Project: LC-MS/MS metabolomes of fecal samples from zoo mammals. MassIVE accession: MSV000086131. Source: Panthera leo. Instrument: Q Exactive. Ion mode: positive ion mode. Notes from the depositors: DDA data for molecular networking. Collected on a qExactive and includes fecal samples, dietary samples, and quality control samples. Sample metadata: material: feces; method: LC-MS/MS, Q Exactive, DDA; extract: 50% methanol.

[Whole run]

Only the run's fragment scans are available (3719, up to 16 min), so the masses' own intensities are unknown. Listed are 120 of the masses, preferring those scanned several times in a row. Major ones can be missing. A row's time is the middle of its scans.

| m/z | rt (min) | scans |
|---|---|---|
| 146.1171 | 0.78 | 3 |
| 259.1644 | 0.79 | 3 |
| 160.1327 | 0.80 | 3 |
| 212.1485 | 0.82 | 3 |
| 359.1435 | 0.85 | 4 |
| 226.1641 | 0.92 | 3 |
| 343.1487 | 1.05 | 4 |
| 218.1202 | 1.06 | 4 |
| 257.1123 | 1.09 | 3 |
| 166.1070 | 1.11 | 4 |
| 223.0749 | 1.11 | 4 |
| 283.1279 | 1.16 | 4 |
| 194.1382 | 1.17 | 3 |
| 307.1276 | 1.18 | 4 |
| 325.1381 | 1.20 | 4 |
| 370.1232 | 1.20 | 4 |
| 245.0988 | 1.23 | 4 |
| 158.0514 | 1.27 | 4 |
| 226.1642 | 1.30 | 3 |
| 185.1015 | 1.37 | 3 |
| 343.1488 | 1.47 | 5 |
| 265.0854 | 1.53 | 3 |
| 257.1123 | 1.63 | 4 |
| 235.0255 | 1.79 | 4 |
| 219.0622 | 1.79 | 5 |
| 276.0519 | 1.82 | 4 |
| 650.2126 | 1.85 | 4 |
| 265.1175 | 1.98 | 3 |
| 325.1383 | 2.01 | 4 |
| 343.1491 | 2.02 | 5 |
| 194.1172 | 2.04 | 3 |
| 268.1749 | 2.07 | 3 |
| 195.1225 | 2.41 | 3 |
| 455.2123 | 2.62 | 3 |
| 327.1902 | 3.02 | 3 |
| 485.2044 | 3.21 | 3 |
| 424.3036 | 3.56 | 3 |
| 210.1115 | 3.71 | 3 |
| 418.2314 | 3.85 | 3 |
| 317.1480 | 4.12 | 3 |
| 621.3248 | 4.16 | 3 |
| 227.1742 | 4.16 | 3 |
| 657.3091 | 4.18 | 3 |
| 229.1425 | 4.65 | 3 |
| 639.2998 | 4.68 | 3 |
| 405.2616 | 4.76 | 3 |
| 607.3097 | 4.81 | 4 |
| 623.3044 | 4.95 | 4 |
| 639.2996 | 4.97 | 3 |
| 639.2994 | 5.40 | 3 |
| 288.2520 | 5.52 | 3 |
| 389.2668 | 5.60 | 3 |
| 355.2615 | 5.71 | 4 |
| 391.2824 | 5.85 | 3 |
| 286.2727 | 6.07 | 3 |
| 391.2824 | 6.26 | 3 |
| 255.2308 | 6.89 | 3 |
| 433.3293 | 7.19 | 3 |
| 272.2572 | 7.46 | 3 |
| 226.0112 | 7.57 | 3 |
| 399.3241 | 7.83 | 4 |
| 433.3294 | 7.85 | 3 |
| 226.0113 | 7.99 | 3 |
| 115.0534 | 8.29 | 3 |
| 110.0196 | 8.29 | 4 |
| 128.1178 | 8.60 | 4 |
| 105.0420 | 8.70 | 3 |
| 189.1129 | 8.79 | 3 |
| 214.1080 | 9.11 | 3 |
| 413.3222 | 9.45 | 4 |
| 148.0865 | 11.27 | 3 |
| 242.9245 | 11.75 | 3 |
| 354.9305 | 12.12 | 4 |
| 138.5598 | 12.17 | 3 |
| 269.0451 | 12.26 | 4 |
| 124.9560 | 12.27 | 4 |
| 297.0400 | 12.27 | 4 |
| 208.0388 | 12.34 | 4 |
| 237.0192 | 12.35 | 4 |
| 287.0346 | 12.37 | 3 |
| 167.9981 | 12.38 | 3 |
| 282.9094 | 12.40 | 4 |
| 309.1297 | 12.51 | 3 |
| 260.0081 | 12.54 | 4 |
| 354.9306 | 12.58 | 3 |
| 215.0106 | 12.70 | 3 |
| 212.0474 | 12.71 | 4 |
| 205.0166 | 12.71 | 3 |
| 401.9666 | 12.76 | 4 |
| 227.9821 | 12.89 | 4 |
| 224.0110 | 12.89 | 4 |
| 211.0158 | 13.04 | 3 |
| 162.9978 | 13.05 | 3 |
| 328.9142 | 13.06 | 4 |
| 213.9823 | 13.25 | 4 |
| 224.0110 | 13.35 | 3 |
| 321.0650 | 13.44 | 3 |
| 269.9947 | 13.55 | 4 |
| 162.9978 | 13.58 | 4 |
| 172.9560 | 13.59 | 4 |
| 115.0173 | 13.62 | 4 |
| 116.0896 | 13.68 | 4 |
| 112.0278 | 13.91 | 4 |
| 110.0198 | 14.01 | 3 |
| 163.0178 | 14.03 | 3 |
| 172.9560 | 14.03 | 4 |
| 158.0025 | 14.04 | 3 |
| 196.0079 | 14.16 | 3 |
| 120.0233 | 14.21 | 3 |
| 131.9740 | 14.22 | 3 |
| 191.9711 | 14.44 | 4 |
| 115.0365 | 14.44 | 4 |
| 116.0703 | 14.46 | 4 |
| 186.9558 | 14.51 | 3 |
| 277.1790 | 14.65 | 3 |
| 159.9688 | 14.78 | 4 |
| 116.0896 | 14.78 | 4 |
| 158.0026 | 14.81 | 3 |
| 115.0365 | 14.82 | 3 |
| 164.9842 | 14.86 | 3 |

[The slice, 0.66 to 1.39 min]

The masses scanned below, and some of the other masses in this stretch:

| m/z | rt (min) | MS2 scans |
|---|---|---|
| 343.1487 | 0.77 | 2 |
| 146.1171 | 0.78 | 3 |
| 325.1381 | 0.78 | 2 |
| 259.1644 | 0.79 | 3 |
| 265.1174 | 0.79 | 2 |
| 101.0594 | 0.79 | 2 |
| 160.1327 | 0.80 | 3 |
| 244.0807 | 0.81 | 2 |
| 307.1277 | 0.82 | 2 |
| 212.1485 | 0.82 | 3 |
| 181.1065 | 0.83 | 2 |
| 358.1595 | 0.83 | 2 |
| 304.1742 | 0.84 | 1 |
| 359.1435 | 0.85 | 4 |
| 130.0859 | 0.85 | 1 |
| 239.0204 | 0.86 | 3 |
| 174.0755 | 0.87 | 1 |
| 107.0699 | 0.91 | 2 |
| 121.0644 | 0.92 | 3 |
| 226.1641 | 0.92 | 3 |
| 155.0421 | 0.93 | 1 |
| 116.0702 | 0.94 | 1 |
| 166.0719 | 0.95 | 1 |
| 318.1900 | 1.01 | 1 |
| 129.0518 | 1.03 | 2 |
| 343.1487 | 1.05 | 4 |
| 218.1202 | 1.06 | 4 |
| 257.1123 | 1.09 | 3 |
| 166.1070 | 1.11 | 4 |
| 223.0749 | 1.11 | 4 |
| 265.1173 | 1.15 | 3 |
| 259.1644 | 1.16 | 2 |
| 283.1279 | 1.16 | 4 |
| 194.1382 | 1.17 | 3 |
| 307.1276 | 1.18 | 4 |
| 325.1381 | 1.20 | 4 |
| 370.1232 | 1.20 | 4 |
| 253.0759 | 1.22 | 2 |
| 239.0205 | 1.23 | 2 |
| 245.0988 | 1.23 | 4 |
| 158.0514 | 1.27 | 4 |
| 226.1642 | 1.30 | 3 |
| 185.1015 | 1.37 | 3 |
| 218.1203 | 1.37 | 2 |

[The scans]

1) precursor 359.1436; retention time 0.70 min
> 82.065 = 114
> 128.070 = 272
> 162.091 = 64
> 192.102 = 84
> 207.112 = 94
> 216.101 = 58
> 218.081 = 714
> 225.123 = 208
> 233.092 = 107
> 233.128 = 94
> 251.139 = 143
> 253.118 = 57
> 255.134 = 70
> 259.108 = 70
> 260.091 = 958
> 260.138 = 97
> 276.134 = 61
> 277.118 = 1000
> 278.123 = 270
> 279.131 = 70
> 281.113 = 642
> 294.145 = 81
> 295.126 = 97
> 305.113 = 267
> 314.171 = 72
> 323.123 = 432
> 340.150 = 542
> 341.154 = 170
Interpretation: Ion C15H23N2O8+, likely [M+H]+ of C15H22N2O8; structure open. Confidence 0.92.
Peaks:
  323.123 = C15H19N2O6+ loss of 2 H2O
  305.113 = C15H17N2O5+ loss of 3 H2O
  281.113 = C13H17N2O5+ loss of C2H6O3
  277.118 = C14H17N2O4+
  260.091 = C14H14NO4+
  259.108 = C14H15N2O3+
  255.134 = C12H19N2O4+
  253.118 = C12H17N2O4+
  251.139 = C13H19N2O3+
  233.128 = C13H17N2O2+
  233.092 = C12H13N2O3+
  225.123 = C11H17N2O3+
  218.081 = C12H12NO3+
  216.101 = C13H14NO2+
  207.112 = C11H15N2O2+
  192.102 = C11H14NO2+
  162.091 = C10H12NO+
  128.070 = C6H10NO2+
  82.065 = C5H8N+

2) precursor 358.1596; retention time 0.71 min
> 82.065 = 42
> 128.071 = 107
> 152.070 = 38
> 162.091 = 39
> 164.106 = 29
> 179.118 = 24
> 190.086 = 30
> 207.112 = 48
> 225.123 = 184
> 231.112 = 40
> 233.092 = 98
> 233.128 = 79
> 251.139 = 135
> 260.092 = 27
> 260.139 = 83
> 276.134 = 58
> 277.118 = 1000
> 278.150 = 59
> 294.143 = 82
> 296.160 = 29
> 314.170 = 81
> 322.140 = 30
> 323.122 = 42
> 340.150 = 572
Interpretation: Ion C15H24N3O7+, likely [M+H]+ of C15H23N3O7; structure open. Confidence 0.77. Class: Carboxylic acids and derivatives.
Peaks:
  340.150 = C15H22N3O6+ loss of H2O
  314.170 = C14H24N3O5+ loss of CO2
  278.150 = C14H20N3O3+ loss of CH4O4
  277.118 = C14H17N2O4+
  276.134 = C14H18N3O3+
  260.139 = C14H18N3O2+
  251.139 = C13H19N2O3+
  233.128 = C13H17N2O2+
  233.092 = C12H13N2O3+
  225.123 = C11H17N2O3+
  207.112 = C11H15N2O2+
  128.071 = C6H10NO2+
  82.065 = C5H8N+

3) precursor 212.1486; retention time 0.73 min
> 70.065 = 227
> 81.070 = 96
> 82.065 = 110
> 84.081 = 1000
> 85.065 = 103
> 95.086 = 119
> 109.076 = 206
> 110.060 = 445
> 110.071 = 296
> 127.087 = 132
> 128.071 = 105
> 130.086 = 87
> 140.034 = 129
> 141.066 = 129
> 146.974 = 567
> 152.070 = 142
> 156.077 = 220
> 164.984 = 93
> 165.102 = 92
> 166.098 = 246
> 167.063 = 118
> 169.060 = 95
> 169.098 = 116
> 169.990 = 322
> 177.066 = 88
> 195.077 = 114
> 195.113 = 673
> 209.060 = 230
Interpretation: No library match. Formula: undetermined. Fragments with one fitting formula: 166.098 C8H12N3O+, 127.087 C6H11N2O+, 109.076 C6H9N2+, 95.086 C7H11+, 84.081 C5H10N+, 81.070 C6H9+, 70.065 C4H8N+. Possible markers: 84.081 (lysine or pipecolate immonium), 70.065 (proline immonium).

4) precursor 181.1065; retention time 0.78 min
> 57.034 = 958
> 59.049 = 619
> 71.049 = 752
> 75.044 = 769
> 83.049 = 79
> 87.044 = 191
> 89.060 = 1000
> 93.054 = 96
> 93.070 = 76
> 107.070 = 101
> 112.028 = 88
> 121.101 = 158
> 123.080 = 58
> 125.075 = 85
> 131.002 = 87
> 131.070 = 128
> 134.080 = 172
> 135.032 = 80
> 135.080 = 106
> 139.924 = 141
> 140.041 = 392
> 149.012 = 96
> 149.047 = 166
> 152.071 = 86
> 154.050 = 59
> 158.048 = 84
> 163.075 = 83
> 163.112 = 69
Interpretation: Ion C7H17O5+, likely [M+H]+ of C7H16O5; structure open. Confidence 0.94.
Peaks:
  131.070 = C6H11O3+
  107.070 = C4H11O3+ loss of C3H6O2
  93.054 = C3H9O3+ loss of C4H8O2
  89.060 = C4H9O2+ loss of C3H8O3
  87.044 = C4H7O2+
  83.049 = C5H7O+
  75.044 = C3H7O2+
  71.049 = C4H7O+
  59.049 = C3H7O+
  57.034 = C3H5O+
Possible structures for C7H16O5 [M+H]+ (probability):
  3-(2-hydroxy-3-methoxypropoxy)propane-1,2-diol, COCC(O)COCC(O)CO, p=11%
  3-[(2S)-3-hydroxy-2-methoxypropoxy]propane-1,2-diol, COC(CO)COCC(O)CO, p=8%
  COCC(CO)OC(CO)CO (in silico), p=3%
  something else, p=78%

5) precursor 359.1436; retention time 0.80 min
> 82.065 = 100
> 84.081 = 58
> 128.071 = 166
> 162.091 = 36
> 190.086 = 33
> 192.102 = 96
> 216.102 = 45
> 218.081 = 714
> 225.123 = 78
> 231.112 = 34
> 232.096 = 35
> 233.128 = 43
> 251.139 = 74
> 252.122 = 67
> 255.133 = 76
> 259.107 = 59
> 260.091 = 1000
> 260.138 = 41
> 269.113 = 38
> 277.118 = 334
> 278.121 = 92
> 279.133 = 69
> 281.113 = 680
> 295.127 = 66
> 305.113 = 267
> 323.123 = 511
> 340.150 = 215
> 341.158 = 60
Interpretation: Ion C15H23N2O8+, likely [M+H]+ of C15H22N2O8; structure open. Confidence 0.95.
Peaks:
  323.123 = C15H19N2O6+ loss of 2 H2O
  305.113 = C15H17N2O5+ loss of 3 H2O
  281.113 = C13H17N2O5+ loss of C2H6O3
  277.118 = C14H17N2O4+
  260.091 = C14H14NO4+
  259.107 = C14H15N2O3+
  252.122 = C13H18NO4+
  251.139 = C13H19N2O3+
  233.128 = C13H17N2O2+
  225.123 = C11H17N2O3+
  218.081 = C12H12NO3+
  216.102 = C13H14NO2+
  192.102 = C11H14NO2+
  128.071 = C6H10NO2+
  84.081 = C5H10N+
  82.065 = C5H8N+

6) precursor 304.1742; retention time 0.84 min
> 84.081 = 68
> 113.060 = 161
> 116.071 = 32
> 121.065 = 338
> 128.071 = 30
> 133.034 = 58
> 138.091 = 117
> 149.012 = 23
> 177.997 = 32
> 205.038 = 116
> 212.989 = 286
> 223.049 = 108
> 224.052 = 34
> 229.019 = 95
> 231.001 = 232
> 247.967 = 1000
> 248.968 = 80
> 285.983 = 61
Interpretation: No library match. Formula: undetermined. Fragments with one fitting formula: 138.091 C8H12NO+, 121.065 C8H9O+, 113.060 C6H9O2+, 84.081 C5H10N+.

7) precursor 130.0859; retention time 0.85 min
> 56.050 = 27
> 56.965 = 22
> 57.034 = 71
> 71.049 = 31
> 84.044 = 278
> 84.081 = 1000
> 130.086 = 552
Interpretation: C6H11NO2, seen as [M+H]+. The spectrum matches Pipecolic acid, O=C(O)C1CCCCN1 (MSI level 2). Could also be cycloleucine (NC1(C(=O)O)CCCC1).
Peaks:
  130.086 = C6H12NO2+ precursor
  84.081 = C5H10N+ loss of CH2O2
  84.044 = C4H6NO+ loss of C2H6O
  56.050 = C3H6N+ loss of C3H6O2

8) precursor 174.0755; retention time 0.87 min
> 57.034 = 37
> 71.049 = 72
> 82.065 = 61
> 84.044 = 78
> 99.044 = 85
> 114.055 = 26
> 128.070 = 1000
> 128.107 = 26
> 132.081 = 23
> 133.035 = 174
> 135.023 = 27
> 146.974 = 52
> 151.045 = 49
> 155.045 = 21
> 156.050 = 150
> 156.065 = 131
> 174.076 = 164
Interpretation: Composition C7H12NO4+; not identified further. Confidence 1.00.
Peaks:
  174.076 = C7H12NO4+ precursor
  156.065 = C7H10NO3+ loss of H2O
  128.070 = C6H10NO2+ loss of CH2O2
  99.044 = C5H7O2+ loss of C2H5NO2
  84.044 = C4H6NO+ loss of C3H6O3
  82.065 = C5H8N+ loss of C2H4O4
  71.049 = C4H7O+

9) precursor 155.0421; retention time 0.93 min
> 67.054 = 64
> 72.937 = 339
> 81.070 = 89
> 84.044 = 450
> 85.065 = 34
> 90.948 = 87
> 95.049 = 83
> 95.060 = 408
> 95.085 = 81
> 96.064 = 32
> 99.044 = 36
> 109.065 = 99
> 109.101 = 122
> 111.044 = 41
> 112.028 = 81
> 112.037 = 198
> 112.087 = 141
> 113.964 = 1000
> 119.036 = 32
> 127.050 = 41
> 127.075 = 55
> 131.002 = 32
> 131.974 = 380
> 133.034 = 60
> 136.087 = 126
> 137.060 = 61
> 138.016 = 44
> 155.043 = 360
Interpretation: Best ion formula, uncertain: C4H8N2NaO3+. Much of the strong signal is not assigned to this ion.

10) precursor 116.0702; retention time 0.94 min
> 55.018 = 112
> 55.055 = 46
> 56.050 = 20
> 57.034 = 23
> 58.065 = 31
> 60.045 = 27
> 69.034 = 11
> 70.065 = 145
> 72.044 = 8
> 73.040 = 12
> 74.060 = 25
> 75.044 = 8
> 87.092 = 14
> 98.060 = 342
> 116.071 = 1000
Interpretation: Level 3: related to the [M+H]+ ion of 5-aminolevulinic acid, NCC(=O)CCC(=O)O, with -O (-15.9949 Da). (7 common, 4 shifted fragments) Likely C5H9NO2, observed as [M+H]+. Likely change: one oxygen fewer (a deoxy form). The formula is firmer than the structure.
Peaks:
  116.071 = C5H10NO2+ precursor
  98.060 = C5H8NO+ loss of H2O
  72.044 = C3H6NO+ loss of C2H4O
  70.065 = C4H8N+ loss of CH2O2
  69.034 = C4H5O+ loss of CH5NO
  60.045 = C2H6NO+ loss of C3H4O
  58.065 = C3H8N+ loss of C2H2O2
  57.034 = C3H5O+ loss of C2H5NO
  56.050 = C3H6N+ loss of C2H4O2
  55.055 = C4H7+ loss of CH3NO2
  55.018 = C3H3O+ loss of C2H7NO

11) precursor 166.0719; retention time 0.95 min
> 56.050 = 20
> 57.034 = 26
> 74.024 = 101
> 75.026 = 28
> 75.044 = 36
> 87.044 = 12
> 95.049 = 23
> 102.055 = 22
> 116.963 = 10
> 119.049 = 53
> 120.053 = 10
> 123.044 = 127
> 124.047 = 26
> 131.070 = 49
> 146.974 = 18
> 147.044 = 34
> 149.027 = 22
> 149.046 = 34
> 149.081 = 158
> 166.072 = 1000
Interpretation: Best ion formula, uncertain: C6H8N5O+. The call may need more than this one scan.

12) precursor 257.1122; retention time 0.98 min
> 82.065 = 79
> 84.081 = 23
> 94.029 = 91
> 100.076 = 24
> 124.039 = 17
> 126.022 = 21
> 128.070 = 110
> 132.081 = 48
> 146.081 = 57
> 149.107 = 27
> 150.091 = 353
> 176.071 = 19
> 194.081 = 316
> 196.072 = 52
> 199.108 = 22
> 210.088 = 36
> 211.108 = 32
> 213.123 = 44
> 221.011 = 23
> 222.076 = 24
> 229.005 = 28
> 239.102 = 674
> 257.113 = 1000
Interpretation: Ion C11H17N2O5+, likely [M+H]+ of C11H16N2O5; structure open. Confidence 0.88. Class: Carboxylic acids and derivatives.
Peaks:
  257.113 = C11H17N2O5+ precursor
  239.102 = C11H15N2O4+ loss of H2O
  213.123 = C10H17N2O3+ loss of CO2
  211.108 = C10H15N2O3+ loss of CH2O2
  194.081 = C10H12NO3+ loss of CH5NO2
  150.091 = C9H12NO+
  149.107 = C9H13N2+
  146.081 = C6H12NO3+
  132.081 = C9H10N+
  128.070 = C6H10NO2+
  94.029 = C5H4NO+
  82.065 = C5H8N+

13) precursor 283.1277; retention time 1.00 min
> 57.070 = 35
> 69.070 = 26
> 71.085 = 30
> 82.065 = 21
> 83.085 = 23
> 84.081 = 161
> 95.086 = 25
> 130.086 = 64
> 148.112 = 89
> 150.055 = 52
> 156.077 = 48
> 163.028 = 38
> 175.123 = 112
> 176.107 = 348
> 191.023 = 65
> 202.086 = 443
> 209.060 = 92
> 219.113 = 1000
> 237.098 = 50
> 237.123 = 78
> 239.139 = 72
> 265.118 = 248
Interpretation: Ion C13H19N2O5+, likely [M+H]+ of C13H18N2O5; structure open. Confidence 0.98.
Peaks:
  265.118 = C13H17N2O4+ loss of H2O
  239.139 = C12H19N2O3+ loss of CO2
  237.123 = C12H17N2O3+ loss of CH2O2
  219.113 = C12H15N2O2+ loss of CH2O2 + H2O
  202.086 = C12H12NO2+
  176.107 = C11H14NO+
  175.123 = C11H15N2+
  150.055 = C8H8NO2+
  148.112 = C10H14N+
  130.086 = C6H12NO2+
  84.081 = C5H10N+

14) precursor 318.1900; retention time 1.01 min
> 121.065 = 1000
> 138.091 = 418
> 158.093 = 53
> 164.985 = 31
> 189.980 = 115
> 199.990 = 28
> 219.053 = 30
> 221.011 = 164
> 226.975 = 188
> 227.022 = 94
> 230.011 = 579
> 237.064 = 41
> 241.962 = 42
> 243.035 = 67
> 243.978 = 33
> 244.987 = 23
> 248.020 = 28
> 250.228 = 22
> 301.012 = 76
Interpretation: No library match. Formula: undetermined. Fragments with one fitting formula: 138.091 C8H12NO+, 121.065 C8H9O+.

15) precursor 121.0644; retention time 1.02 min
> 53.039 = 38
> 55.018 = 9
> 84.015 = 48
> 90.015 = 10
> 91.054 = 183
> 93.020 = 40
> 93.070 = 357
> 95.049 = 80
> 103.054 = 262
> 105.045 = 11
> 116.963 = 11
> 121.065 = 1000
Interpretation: Composition C8H9O+; not identified further. Confidence 1.00.
Peaks:
  121.065 = C8H9O+ precursor
  103.054 = C8H7+ loss of H2O
  95.049 = C6H7O+ loss of C2H2
  93.070 = C7H9+ loss of CO
  91.054 = C7H7+ loss of CH2O
  53.039 = C4H5+ loss of C4H4O

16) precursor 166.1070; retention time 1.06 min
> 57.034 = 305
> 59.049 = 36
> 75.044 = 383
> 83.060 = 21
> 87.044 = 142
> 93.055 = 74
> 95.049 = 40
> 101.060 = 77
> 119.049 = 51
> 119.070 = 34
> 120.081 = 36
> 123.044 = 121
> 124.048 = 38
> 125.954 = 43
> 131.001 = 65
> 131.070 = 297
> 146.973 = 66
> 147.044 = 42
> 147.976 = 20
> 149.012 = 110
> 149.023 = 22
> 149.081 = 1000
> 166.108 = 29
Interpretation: Ion C6H16NO4+, likely [M+NH4]+ of C6H12O4; structure open. Confidence 0.98.
Peaks:
  166.108 = C6H16NO4+ precursor
  149.081 = C6H13O4+ loss of NH3
  131.070 = C6H11O3+ loss of H2O + NH3
  101.060 = C5H9O2+
  95.049 = C6H7O+
  93.055 = C3H9O3+ loss of C3H7NO
  87.044 = C4H7O2+
  75.044 = C3H7O2+ loss of C3H9NO2
  57.034 = C3H5O+
Possible structures for C6H12O4 [M+NH4]+ (probability):
  Glycerol 1-propanoate, CCC(=O)OCC(O)CO, p=12%
  3-(oxiran-2-ylmethoxy)propane-1,2-diol, OCC(O)COCC1CO1, p=11%
  2-(2-hydroxyethyl)-1,3-dioxan-5-ol, OCCC1OCC(O)CO1, p=7%
  [5-(hydroxymethyl)-1,4-dioxan-2-yl]methanol, OCC1COC(CO)CO1, p=5%
  something else, p=65%

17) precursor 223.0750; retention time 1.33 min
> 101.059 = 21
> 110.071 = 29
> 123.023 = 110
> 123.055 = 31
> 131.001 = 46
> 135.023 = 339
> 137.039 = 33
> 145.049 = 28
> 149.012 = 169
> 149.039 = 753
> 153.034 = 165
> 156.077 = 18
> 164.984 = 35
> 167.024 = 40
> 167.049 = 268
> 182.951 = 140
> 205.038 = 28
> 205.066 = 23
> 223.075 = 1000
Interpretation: Best ion formula, uncertain: C10H16NaO2S+. Another ion of the same compound would help confirm this. Confidence 0.70.
Peaks:
  223.075 = C10H16NaO2S+ precursor
  167.049 = C7H12NaOS+ loss of C3H4O
  153.034 = C6H10NaOS+ loss of C4H6O
  149.039 = C7H10NaS+ loss of C3H6O2
  137.039 = C6H10NaS+ loss of C4H6O2
  135.023 = C6H8NaS+ loss of C4H8O2
  123.023 = C5H8NaS+

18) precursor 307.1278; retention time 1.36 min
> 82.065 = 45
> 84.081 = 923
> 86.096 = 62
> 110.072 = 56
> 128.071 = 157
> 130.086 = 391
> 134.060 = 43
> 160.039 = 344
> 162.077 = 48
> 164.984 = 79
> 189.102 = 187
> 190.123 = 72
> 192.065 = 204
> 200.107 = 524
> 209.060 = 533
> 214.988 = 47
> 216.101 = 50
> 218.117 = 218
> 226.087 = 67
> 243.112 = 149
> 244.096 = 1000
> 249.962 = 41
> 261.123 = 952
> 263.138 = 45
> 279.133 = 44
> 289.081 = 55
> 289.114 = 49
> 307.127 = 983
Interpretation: Composition C15H19N2O5+; not identified further. Confidence 1.00.
Peaks:
  307.127 = C15H19N2O5+ precursor
  279.133 = C14H19N2O4+ loss of CO
  261.123 = C14H17N2O3+ loss of CH2O2
  244.096 = C14H14NO3+ loss of CH5NO2
  243.112 = C14H15N2O2+ loss of CH2O2 + H2O
  226.087 = C14H12NO2+
  218.117 = C13H16NO2+ loss of C2H3NO3
  216.101 = C13H14NO2+ loss of C2H5NO3
  209.060 = C14H9O2+
  200.107 = C13H14NO+
  192.065 = C10H10NO3+
  190.123 = C12H16NO+
  189.102 = C11H13N2O+
  162.077 = C6H12NO4+
  160.039 = C9H6NO2+
  134.060 = C8H8NO+
  130.086 = C6H12NO2+
  128.071 = C6H10NO2+
  86.096 = C5H12N+
  84.081 = C5H10N+
  82.065 = C5H8N+

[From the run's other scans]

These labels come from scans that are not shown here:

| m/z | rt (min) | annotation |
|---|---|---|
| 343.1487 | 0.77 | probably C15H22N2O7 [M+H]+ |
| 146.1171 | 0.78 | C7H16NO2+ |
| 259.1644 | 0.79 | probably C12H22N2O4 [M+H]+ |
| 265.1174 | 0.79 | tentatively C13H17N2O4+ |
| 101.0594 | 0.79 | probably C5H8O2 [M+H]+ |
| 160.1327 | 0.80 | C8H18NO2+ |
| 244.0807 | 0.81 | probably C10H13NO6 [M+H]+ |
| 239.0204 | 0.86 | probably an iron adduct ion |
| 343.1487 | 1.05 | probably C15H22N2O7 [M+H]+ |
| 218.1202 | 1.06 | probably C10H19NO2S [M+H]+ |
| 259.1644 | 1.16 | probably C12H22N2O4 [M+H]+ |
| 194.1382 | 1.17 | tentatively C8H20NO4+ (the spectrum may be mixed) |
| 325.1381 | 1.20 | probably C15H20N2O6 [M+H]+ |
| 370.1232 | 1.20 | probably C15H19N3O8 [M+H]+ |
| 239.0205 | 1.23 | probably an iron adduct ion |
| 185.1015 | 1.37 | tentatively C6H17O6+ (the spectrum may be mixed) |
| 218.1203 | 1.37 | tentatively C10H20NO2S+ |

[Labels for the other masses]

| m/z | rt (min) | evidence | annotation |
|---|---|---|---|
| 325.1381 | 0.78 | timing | probably [M+H-H2O]+ of the molecule that gives 343.1487 (C15H22N2O7) |
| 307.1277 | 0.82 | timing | probably [M+H-2H2O]+ of the molecule that gives 343.1487 (C15H22N2O7) |
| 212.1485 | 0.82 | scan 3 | unassigned |
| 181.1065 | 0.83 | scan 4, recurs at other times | probably C7H16O5 [M+H]+ (perhaps background, or a peak's tail) |
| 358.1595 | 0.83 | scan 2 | probably C15H23N3O7 [M+H]+ |
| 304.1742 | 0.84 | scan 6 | unassigned |
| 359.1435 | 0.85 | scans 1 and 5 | probably C15H22N2O8 [M+H]+ |
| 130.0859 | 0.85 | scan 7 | putatively Pipecolic acid or an isomer, C6H11NO2 [M+H]+ |
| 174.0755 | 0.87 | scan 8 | C7H12NO4+ |
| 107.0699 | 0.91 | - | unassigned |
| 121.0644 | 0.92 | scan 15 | C8H9O+ |
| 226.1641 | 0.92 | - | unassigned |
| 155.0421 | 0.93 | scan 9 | tentatively C4H8N2NaO3+ (the spectrum may be mixed) |
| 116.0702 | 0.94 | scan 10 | probably C5H9NO2 [M+H]+ |
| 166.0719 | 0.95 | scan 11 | tentatively C6H8N5O+ |
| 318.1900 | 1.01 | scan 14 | unassigned |
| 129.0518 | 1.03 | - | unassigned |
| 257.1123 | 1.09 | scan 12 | probably C11H16N2O5 [M+H]+ |
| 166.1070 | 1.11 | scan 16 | probably C6H12O4 [M+NH4]+ |
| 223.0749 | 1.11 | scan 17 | tentatively C10H16NaO2S+ |
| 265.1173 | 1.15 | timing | probably [M+H-H2O]+ of the molecule that gives 283.1279 (C13H18N2O5) |
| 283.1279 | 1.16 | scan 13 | probably C13H18N2O5 [M+H]+ |
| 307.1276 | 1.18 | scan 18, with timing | probably [M+H-H2O]+ of the molecule that gives 325.1381 (C15H20N2O6) |
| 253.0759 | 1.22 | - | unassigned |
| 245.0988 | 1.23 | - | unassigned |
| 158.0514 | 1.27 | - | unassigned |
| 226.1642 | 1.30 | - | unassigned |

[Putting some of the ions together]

- At 0.77 min, 3 masses probably come from one molecule, C15H22N2O7: 343.1487 [M+H]+, 325.1381 [M+H-H2O]+ and 307.1277 [M+H-2H2O]+.
- At 1.16 min, 2 masses probably come from one molecule, C13H18N2O5: 283.1279 [M+H]+ and 265.1173 [M+H-H2O]+.
- At 1.20 min, 2 masses probably come from one molecule, C15H20N2O6: 325.1381 [M+H]+ and 307.1276 [M+H-H2O]+.